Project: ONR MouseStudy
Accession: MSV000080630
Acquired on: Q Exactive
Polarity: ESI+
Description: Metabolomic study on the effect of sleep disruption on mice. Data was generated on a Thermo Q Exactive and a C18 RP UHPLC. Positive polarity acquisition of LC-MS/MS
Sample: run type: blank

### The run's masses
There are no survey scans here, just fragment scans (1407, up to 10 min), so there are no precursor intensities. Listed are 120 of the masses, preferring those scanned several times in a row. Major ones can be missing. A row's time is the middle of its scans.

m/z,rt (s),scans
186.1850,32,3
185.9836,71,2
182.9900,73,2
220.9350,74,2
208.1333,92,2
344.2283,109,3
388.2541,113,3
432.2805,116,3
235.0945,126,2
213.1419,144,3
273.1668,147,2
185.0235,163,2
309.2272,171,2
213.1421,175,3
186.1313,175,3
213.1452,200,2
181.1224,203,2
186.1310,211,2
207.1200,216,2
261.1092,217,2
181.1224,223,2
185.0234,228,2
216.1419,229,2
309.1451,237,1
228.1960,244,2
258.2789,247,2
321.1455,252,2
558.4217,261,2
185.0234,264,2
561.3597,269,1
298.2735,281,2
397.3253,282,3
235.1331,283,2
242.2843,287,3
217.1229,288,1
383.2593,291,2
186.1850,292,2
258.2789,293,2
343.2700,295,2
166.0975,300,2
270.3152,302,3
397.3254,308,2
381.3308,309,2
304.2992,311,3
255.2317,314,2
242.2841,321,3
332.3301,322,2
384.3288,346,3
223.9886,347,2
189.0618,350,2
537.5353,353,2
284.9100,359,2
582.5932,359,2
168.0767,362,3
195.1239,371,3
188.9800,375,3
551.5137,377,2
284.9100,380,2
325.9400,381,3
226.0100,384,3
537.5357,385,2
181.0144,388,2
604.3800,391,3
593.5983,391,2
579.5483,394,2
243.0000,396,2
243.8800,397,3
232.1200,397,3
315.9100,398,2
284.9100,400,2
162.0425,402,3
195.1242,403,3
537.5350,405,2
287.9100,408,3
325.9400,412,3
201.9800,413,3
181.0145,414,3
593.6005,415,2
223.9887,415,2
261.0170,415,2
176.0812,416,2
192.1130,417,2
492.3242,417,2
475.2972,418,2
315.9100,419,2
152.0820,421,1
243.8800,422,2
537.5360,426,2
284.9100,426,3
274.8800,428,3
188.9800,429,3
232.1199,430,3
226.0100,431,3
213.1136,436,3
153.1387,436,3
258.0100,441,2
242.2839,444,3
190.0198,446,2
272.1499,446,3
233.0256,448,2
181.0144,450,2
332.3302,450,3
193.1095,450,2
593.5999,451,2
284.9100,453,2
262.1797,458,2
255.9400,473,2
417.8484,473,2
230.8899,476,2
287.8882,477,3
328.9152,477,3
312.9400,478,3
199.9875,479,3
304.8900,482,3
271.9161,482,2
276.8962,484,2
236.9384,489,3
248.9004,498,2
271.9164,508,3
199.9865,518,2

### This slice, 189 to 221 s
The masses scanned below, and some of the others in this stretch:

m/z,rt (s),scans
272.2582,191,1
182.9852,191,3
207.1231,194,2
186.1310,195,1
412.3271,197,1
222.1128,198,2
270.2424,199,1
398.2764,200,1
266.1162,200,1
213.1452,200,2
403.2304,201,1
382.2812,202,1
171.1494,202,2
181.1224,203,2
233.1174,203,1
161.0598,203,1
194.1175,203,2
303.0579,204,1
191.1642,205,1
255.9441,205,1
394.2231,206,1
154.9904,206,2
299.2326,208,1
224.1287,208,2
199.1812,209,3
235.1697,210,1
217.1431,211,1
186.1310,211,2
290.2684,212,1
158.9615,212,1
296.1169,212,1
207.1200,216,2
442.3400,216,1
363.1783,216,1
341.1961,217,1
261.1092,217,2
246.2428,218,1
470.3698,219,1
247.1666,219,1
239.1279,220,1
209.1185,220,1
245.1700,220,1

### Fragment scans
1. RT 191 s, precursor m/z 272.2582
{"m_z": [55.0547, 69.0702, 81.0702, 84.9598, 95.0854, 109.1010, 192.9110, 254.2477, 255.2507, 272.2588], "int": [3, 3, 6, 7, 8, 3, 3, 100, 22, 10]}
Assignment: C16H34NO2+; most likely C16H33NO2 as [M+H]+. No structure assigned.
Assigned peaks:
- 81.0702: C6H9+
- 95.0854: C7H11+
- 254.2477: C16H32NO+ (H2O lost)
- 272.2588: C16H34NO2+ precursor

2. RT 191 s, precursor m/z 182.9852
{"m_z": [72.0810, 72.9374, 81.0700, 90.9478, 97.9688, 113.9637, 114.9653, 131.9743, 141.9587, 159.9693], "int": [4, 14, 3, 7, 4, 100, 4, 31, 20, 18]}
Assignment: Reads as inorganic or metal-containing ion.

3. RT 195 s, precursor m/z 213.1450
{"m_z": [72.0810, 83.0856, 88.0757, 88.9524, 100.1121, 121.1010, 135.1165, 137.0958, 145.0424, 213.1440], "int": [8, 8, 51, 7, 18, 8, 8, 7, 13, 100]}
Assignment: Formula: undetermined. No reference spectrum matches.

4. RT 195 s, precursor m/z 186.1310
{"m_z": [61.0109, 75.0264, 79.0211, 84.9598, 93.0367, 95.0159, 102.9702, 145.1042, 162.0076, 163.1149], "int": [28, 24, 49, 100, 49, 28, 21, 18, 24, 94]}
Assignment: Formula: undetermined. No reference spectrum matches.

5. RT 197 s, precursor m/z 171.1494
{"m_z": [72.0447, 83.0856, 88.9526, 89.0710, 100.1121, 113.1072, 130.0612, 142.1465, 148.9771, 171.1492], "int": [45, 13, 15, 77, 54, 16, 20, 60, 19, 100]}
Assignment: C9H19N2O+; most likely C9H18N2O as [M+H]+. No structure assigned.
Ranked candidates for C9H18N2O [M+H]+:
- 0.32 3-Cyclohexyl-1,1-dimethylurea, CN(C)C(=O)NC1CCCCC1
- 0.04 1-Cyclohexyl-3-ethylurea, CCNC(=O)NC1CCCCC1
- 0.64 not listed
Assigned peaks:
- 72.0447: C3H6NO+ (C6H13N lost)
- 83.0856: C6H11+ (C3H8N2O lost)
- 89.0710: C3H9N2O+ (C6H10 lost)
- 100.1121: C6H14N+ (C3H5NO lost)
- 113.1072: C6H13N2+ (C3H6O lost)
- 171.1492: C9H19N2O+ precursor

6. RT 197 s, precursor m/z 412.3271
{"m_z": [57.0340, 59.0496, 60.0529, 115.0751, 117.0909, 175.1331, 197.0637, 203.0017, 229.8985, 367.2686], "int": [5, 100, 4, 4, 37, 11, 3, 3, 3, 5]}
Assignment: C20H46NO7+; most likely C20H42O7 as [M+NH4]+. No structure assigned.
Ranked candidates for C20H42O7 [M+NH4]+:
- 0.24 CCOC(C)COC(C)COC(C)COC(C)COC(C)COC(C)CO
- 0.20 CCOCC(C)OCC(C)OCC(C)OCC(C)OCC(C)OCC(C)O
- 0.56 not listed
Assigned peaks:
- 57.0340: C3H5O+
- 59.0496: C3H7O+
- 117.0909: C6H13O2+
- 175.1331: C9H19O3+
- 367.2686: C18H39O7+ (C2H7N lost)

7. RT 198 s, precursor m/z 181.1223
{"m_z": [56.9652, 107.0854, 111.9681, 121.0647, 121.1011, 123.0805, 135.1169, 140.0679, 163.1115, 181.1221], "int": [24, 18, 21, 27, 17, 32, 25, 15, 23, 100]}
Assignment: [M+H]+ of C11H16O2; a weak lead is Dihydroactinidiolide, CC1(C)CCCC2(C)OC(=O)C=C12 or something close to it.
Ranked candidates for C11H16O2 [M+H]+:
- 0.42 Dihydroactinidiolide, CC1(C)CCCC2(C)OC(=O)C=C12
- 0.58 not listed
Assigned peaks:
- 107.0854: C8H11+ (C3H6O2 lost)
- 121.0647: C8H9O+ (C3H8O lost)
- 121.1011: C9H13+ (C2H4O2 lost)
- 123.0805: C8H11O+ (C3H6O lost)
- 135.1169: C10H15+ (CH2O2 lost)
- 163.1115: C11H15O+ (H2O lost)
- 181.1221: C11H17O2+ precursor

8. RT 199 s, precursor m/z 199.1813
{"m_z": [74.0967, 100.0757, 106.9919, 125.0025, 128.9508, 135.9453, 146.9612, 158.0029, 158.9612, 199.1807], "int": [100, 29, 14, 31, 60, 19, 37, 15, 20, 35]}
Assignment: Best ion formula, uncertain: C11H23N2O+. The call may need more than this one scan. Some main peaks are unassigned, so the spectrum may be mixed.

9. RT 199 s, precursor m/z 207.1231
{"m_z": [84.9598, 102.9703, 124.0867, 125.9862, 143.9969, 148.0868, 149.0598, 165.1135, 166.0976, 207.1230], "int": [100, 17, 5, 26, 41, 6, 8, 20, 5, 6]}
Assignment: Best ion formula, uncertain: C10H15N4O+. The call may need more than this one scan. Some main peaks are unassigned, so the spectrum may be mixed.

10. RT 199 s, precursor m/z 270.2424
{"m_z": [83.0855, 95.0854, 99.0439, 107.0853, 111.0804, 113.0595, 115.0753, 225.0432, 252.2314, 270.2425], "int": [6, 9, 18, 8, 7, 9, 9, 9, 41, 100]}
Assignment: Composition C16H32NO2+; not identified further.
Assigned peaks:
- 83.0855: C6H11+ (C10H21NO2 lost)
- 95.0854: C7H11+ (C9H21NO2 lost)
- 99.0439: C5H7O2+ (C11H25N lost)
- 107.0853: C8H11+
- 111.0804: C7H11O+ (C9H21NO lost)
- 113.0595: C6H9O2+ (C10H23N lost)
- 115.0753: C6H11O2+ (C10H21N lost)
- 252.2314: C16H30NO+ (H2O lost)
- 270.2425: C16H32NO2+ precursor

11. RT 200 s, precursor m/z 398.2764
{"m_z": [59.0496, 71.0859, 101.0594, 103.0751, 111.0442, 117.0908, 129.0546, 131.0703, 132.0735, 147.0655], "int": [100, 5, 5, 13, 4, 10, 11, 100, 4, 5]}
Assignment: C18H40NO8+; most likely C18H36O8 as [M+NH4]+. No structure assigned.
Ranked candidates for C18H36O8 [M+NH4]+:
- 0.20 CC(O)COC(C)COC(C)COC(C)COC(C)COC(C)C(=O)O (in silico)
- 0.03 CC(O)COC(C)COC(C)COC(C)C(=O)OC(C)COC(C)CO
- 0.77 not listed
Assigned peaks:
- 59.0496: C3H7O+
- 71.0859: C5H11+
- 101.0594: C5H9O2+
- 103.0751: C5H11O2+
- 111.0442: C6H7O2+
- 117.0908: C6H13O2+
- 129.0546: C6H9O3+
- 131.0703: C6H11O3+
- 147.0655: C6H11O4+

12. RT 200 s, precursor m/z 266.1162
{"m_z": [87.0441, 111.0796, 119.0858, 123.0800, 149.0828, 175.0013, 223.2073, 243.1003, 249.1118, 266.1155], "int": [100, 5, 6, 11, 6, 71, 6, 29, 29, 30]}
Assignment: Small ions: 119.0858 C9H11+, 87.0441 C4H7O2+. Formula: undetermined. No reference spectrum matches.

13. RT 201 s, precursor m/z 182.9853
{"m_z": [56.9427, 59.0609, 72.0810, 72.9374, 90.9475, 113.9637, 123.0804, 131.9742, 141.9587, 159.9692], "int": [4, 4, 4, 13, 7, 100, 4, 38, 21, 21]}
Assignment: Reads as inorganic or metal-containing ion.

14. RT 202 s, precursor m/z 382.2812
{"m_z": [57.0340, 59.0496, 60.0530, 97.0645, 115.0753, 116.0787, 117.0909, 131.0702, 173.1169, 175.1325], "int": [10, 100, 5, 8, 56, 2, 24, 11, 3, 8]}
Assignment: C18H40NO7+; most likely C18H36O7 as [M+NH4]+. No structure assigned.
Assigned peaks:
- 57.0340: C3H5O+
- 59.0496: C3H7O+
- 97.0645: C6H9O+
- 115.0753: C6H11O2+
- 117.0909: C6H13O2+
- 131.0702: C6H11O3+
- 175.1325: C9H19O3+

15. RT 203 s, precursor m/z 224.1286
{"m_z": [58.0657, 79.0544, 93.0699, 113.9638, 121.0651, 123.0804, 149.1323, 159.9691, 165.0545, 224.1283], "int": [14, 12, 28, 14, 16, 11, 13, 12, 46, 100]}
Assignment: Best ion formula, uncertain: C12H18NO3+.
Assigned peaks:
- 58.0657: C3H8N+ (C9H10O3 lost)
- 79.0544: C6H7+ (C6H11NO3 lost)
- 93.0699: C7H9+ (C5H9NO3 lost)
- 121.0651: C8H9O+ (C4H9NO2 lost)
- 123.0804: C8H11O+ (C4H7NO2 lost)
- 149.1323: C11H17+ (CHNO3 lost)
- 165.0545: C9H9O3+ (C3H9N lost)
- 224.1283: C12H18NO3+ precursor

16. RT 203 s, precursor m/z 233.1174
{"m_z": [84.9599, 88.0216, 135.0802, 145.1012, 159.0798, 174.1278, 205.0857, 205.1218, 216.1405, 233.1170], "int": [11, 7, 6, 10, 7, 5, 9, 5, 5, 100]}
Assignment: C14H17O3+; most likely C14H16O3 as [M+H]+. No structure assigned.

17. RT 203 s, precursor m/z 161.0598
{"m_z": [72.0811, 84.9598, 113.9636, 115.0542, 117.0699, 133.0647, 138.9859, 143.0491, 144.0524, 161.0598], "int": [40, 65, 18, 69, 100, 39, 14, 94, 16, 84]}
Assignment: Best ion formula, uncertain: C10H9O2+. The call may need more than this one scan.
Assigned peaks:
- 115.0542: C9H7+ (CH2O2 lost)
- 117.0699: C9H9+ (CO2 lost)
- 133.0647: C9H9O+ (CO lost)
- 143.0491: C10H7O+ (H2O lost)
- 161.0598: C10H9O2+ precursor

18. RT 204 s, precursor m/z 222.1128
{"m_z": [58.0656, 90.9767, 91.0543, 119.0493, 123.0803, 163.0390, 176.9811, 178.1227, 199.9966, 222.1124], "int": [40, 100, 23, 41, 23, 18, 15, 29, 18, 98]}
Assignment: Best ion formula, uncertain: C12H16NO3+.
Assigned peaks:
- 58.0656: C3H8N+ (C9H8O3 lost)
- 91.0543: C7H7+ (C5H9NO3 lost)
- 119.0493: C8H7O+ (C4H9NO2 lost)
- 123.0803: C8H11O+ (C4H5NO2 lost)
- 163.0390: C9H7O3+ (C3H9N lost)
- 178.1227: C11H16NO+ (CO2 lost)
- 222.1124: C12H16NO3+ precursor

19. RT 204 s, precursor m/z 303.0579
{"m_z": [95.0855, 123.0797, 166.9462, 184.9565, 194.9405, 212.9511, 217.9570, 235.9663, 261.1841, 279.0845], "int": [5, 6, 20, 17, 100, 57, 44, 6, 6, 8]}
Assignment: Reads as inorganic or metal-containing ion.

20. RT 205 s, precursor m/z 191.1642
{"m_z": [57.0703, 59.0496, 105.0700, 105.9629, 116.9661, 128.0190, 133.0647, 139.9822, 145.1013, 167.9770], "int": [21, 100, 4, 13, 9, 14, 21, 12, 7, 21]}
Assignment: C10H23O3+; most likely C10H22O3 as [M+H]+. No structure assigned.
Ranked candidates for C10H22O3 [M+H]+:
- 0.21 1-(1-butoxypropan-2-yloxy)propan-2-ol, CCCCOCC(C)OCC(C)O
- 0.05 3-(3-butoxypropoxy)propan-1-ol, CCCCOCCCOCCCO (in silico)
- 0.04 2-(2-butoxypropoxy)propan-1-ol, CCCCOC(C)COC(C)CO
- 0.70 not listed
Assigned peaks:
- 57.0703: C4H9+ (C6H14O3 lost)
- 59.0496: C3H7O+ (C7H16O2 lost)

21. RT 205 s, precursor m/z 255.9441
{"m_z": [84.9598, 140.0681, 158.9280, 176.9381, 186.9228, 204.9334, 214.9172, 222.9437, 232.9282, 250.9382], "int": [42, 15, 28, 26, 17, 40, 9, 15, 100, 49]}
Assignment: Reads as inorganic or metal-containing ion.

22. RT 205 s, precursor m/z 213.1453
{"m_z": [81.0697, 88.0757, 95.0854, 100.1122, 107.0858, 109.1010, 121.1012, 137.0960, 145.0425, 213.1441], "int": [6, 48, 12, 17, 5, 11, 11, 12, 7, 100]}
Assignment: Comes out with scan 20, and the two masses fit one molecule, C10H22O3, as [M+H]+ there and [M+Na]+ here. From this scan alone: Formula: undetermined. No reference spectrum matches.

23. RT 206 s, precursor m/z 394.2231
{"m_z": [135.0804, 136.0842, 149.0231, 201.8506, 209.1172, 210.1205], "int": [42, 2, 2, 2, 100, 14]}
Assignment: C21H28O6, seen as [M+NH4]+; assigned to Bisphenol A bis(2,3-dihydroxypropyl) ether, CC(C)(c1ccc(OCC(O)CO)cc1)c1ccc(OCC(O)CO)cc1.
Ranked candidates for C21H28O6 [M+NH4]+:
- 0.90 Bisphenol A bis(2,3-dihydroxypropyl) ether, CC(C)(c1ccc(OCC(O)CO)cc1)c1ccc(OCC(O)CO)cc1
- 0.10 not listed
Assigned peaks:
- 135.0804: C9H11O+
- 209.1172: C12H17O3+ (C9H15NO3 lost)

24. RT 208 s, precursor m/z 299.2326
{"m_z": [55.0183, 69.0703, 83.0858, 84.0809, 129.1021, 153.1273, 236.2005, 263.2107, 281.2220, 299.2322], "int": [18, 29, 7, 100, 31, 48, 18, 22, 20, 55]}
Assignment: Probably FA 10:1 amide of lysine, C16H30N2O3, as [M+H]+.
Assigned peaks:
- 55.0183: C3H3O+
- 69.0703: C5H9+
- 83.0858: C6H11+
- 84.0809: C5H10N+
- 129.1021: C6H13N2O+ (C10H18O2 lost)
- 153.1273: C10H17O+ (C6H14N2O2 lost)
- 236.2005: C15H26NO+ (CH5NO2 lost)
- 263.2107: C16H27N2O+ (2 H2O lost)
- 281.2220: C16H29N2O2+ (H2O lost)
- 299.2322: C16H31N2O3+ precursor

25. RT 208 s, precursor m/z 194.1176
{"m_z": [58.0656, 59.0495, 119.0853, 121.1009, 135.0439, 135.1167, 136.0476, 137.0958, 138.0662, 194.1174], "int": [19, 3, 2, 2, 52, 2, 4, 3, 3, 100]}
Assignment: C11H16NO2+; most likely C11H16NO2 as [M]+. No structure assigned.
Ranked candidates for C11H16NO2 [M]+:
- 0.55 (4-carboxyphenyl)methyl-trimethylazanium, C[N+](C)(C)Cc1ccc(C(=O)O)cc1
- 0.06 (3-carboxyphenyl)methyl-trimethylazanium, C[N+](C)(C)Cc1cccc(C(=O)O)c1
- 0.39 not listed
Assigned peaks:
- 58.0656: C3H8N+ (C8H8O2 lost)
- 59.0495: C3H7O+ (C8H9NO lost)
- 119.0853: C9H11+ (C2H5NO2 lost)
- 135.0439: C8H7O2+ (C3H9N lost)
- 135.1167: C10H15+ (CHNO2 lost)
- 137.0958: C9H13O+ (C2H3NO lost)
- 194.1174: C11H16NO2+ precursor

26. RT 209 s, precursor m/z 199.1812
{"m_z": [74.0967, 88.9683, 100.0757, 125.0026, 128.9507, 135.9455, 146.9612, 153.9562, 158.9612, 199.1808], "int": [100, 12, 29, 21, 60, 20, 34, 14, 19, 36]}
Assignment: Best ion formula, uncertain: C11H23N2O+. The call may need more than this one scan. Some main peaks are unassigned, so the spectrum may be mixed.

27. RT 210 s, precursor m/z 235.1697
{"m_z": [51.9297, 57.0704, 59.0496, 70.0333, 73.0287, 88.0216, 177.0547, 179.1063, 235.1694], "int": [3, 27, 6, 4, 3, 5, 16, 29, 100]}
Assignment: [M+H]+ of C15H22O2; a weak lead is 3,5-Ditert-butyl-4-hydroxybenzaldehyde, CC(C)(C)c1cc(C=O)cc(C(C)(C)C)c1O or something close to it.
Ranked candidates for C15H22O2 [M+H]+:
- 0.38 3,5-Ditert-butyl-4-hydroxybenzaldehyde, CC(C)(C)c1cc(C=O)cc(C(C)(C)C)c1O
- 0.12 3,5-Di-tert-butylsalicylaldehyde, CC(C)(C)c1cc(C=O)c(O)c(C(C)(C)C)c1
- 0.50 not listed
Assigned peaks:
- 57.0704: C4H9+ (C11H14O2 lost)
- 59.0496: C3H7O+ (C12H16O lost)
- 73.0287: C3H5O2+ (C12H18 lost)
- 179.1063: C11H15O2+ (C4H8 lost)
- 235.1694: C15H23O2+ precursor

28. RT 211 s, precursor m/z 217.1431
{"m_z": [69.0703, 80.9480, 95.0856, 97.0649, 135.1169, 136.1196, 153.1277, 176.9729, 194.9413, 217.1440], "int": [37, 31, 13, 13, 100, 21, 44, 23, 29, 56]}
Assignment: [M+H]+ of C11H20O4, probably Undecanedioic acid, O=C(O)CCCCCCCCCC(=O)O.
Ranked candidates for C11H20O4 [M+H]+:
- 0.79 Undecanedioic acid, O=C(O)CCCCCCCCCC(=O)O
- 0.21 not listed
Assigned peaks:
- 69.0703: C5H9+ (C6H12O4 lost)
- 95.0856: C7H11+ (C4H10O4 lost)
- 97.0649: C6H9O+ (C5H12O3 lost)
- 135.1169: C10H15+
- 153.1277: C10H17O+ (CH2O2 + H2O lost)
- 217.1440: C11H21O4+ precursor

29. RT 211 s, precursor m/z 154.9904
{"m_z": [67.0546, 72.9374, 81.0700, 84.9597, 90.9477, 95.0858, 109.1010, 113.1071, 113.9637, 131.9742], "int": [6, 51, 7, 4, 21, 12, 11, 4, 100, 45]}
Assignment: Reads as inorganic or metal-containing ion.

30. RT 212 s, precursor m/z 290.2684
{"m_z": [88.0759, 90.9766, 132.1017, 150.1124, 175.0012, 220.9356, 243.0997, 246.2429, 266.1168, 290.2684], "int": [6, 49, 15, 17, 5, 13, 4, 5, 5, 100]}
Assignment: Best ion formula, uncertain: C16H36NO3+.

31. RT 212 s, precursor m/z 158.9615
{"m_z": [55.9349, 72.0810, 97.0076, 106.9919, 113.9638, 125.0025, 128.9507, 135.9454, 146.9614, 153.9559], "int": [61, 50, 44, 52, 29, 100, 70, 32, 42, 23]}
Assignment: Reads as salt cluster ion.

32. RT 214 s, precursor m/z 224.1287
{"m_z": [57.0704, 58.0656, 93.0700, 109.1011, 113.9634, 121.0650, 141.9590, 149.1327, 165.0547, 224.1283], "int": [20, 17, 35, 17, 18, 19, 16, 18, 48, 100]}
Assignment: Composition C12H18NO3+; not identified further. This scan alone may not settle the call.
Assigned peaks:
- 57.0704: C4H9+ (C8H9NO3 lost)
- 58.0656: C3H8N+ (C9H10O3 lost)
- 93.0700: C7H9+ (C5H9NO3 lost)
- 109.1011: C8H13+ (C4H5NO3 lost)
- 121.0650: C8H9O+ (C4H9NO2 lost)
- 149.1327: C11H17+ (CHNO3 lost)
- 165.0547: C9H9O3+ (C3H9N lost)
- 224.1283: C12H18NO3+ precursor

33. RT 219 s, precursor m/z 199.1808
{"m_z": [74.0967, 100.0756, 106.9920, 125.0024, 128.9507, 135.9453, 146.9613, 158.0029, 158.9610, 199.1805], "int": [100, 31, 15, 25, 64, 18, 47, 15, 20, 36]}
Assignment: Best ion formula, uncertain: C11H23N2O+. The call may need more than this one scan. Some main peaks are unassigned, so the spectrum may be mixed.

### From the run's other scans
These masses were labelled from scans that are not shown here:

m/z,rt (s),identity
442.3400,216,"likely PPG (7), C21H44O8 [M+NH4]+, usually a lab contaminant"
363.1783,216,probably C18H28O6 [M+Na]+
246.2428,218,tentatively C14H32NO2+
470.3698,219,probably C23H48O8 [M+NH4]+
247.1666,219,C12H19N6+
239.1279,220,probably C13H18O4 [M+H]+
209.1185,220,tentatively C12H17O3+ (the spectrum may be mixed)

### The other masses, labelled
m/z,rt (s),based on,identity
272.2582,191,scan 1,probably C16H33NO2 [M+H]+
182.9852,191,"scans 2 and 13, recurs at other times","probably an inorganic or metal-containing ion (perhaps background, or a peak's tail)"
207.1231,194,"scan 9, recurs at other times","tentatively C10H15N4O+ (the spectrum may be mixed) (perhaps background, or a peak's tail)"
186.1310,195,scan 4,unknown
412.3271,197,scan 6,probably C20H42O7 [M+NH4]+
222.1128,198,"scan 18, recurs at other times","tentatively C12H16NO3+ (perhaps background, or a peak's tail)"
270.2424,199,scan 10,C16H32NO2+
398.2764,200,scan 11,probably C18H36O8 [M+NH4]+
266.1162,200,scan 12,unknown
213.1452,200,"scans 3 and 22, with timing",probably [M+Na]+ of the molecule that gives 191.1642 (C10H22O3)
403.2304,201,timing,probably [M+Na]+ of the molecule that gives 398.2764 (C18H36O8)
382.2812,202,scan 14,probably C18H36O7 [M+NH4]+
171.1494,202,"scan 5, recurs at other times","probably C9H18N2O [M+H]+ (perhaps background, or a peak's tail)"
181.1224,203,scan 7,"tentatively Dihydroactinidiolide or an isomer, C11H16O2 [M+H]+"
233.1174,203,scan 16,probably C14H16O3 [M+H]+
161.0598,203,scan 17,tentatively C10H9O2+
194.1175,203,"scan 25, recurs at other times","probably C11H16NO2 [M]+ (perhaps background, or a peak's tail)"
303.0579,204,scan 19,probably an inorganic or metal-containing ion
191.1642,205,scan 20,probably C10H22O3 [M+H]+
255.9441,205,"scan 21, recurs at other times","probably an inorganic or metal-containing ion (perhaps background, or a peak's tail)"
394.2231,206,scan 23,"Bisphenol A bis(2,3-dihydroxypropyl) ether, C21H28O6 [M+NH4]+, usually a lab contaminant"
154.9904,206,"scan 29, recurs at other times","probably an inorganic or metal-containing ion (perhaps background, or a peak's tail)"
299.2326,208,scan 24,"likely FA 10:1 amide of lysine, C16H30N2O3 [M+H]+"
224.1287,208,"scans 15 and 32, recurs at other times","tentatively C12H18NO3+ (perhaps background, or a peak's tail)"
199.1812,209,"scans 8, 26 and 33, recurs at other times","tentatively C11H23N2O+ (the spectrum may be mixed) (perhaps background, or a peak's tail)"
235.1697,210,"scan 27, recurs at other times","tentatively 3,5-Ditert-butyl-4-hydroxybenzaldehyde or an isomer, C15H22O2 [M+H]+, usually a lab contaminant (perhaps background, or a peak's tail)"
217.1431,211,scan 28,"likely Undecanedioic acid, C11H20O4 [M+H]+"
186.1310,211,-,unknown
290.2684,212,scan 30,tentatively C16H36NO3+
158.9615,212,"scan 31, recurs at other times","probably a salt cluster ion (perhaps background, or a peak's tail)"
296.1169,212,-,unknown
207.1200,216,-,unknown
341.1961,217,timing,probably [M+H]+ of the molecule that gives 363.1783 (C18H28O6)
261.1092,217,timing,probably [M+Na]+ of the molecule that gives 239.1279 (C13H18O4)
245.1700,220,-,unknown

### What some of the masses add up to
- At 200 s, 2 masses probably come from one molecule, C18H36O8: 398.2764 [M+NH4]+ and 403.2304 [M+Na]+.
- At 205 s, 2 masses probably come from one molecule, C10H22O3: 191.1642 [M+H]+ and 213.1452 [M+Na]+.
- At 216 s, 2 masses probably come from one molecule, C18H28O6: 363.1783 [M+Na]+ and 341.1961 [M+H]+.
- At 220 s, 2 masses probably come from one molecule, C13H18O4: 239.1279 [M+H]+ and 261.1092 [M+Na]+.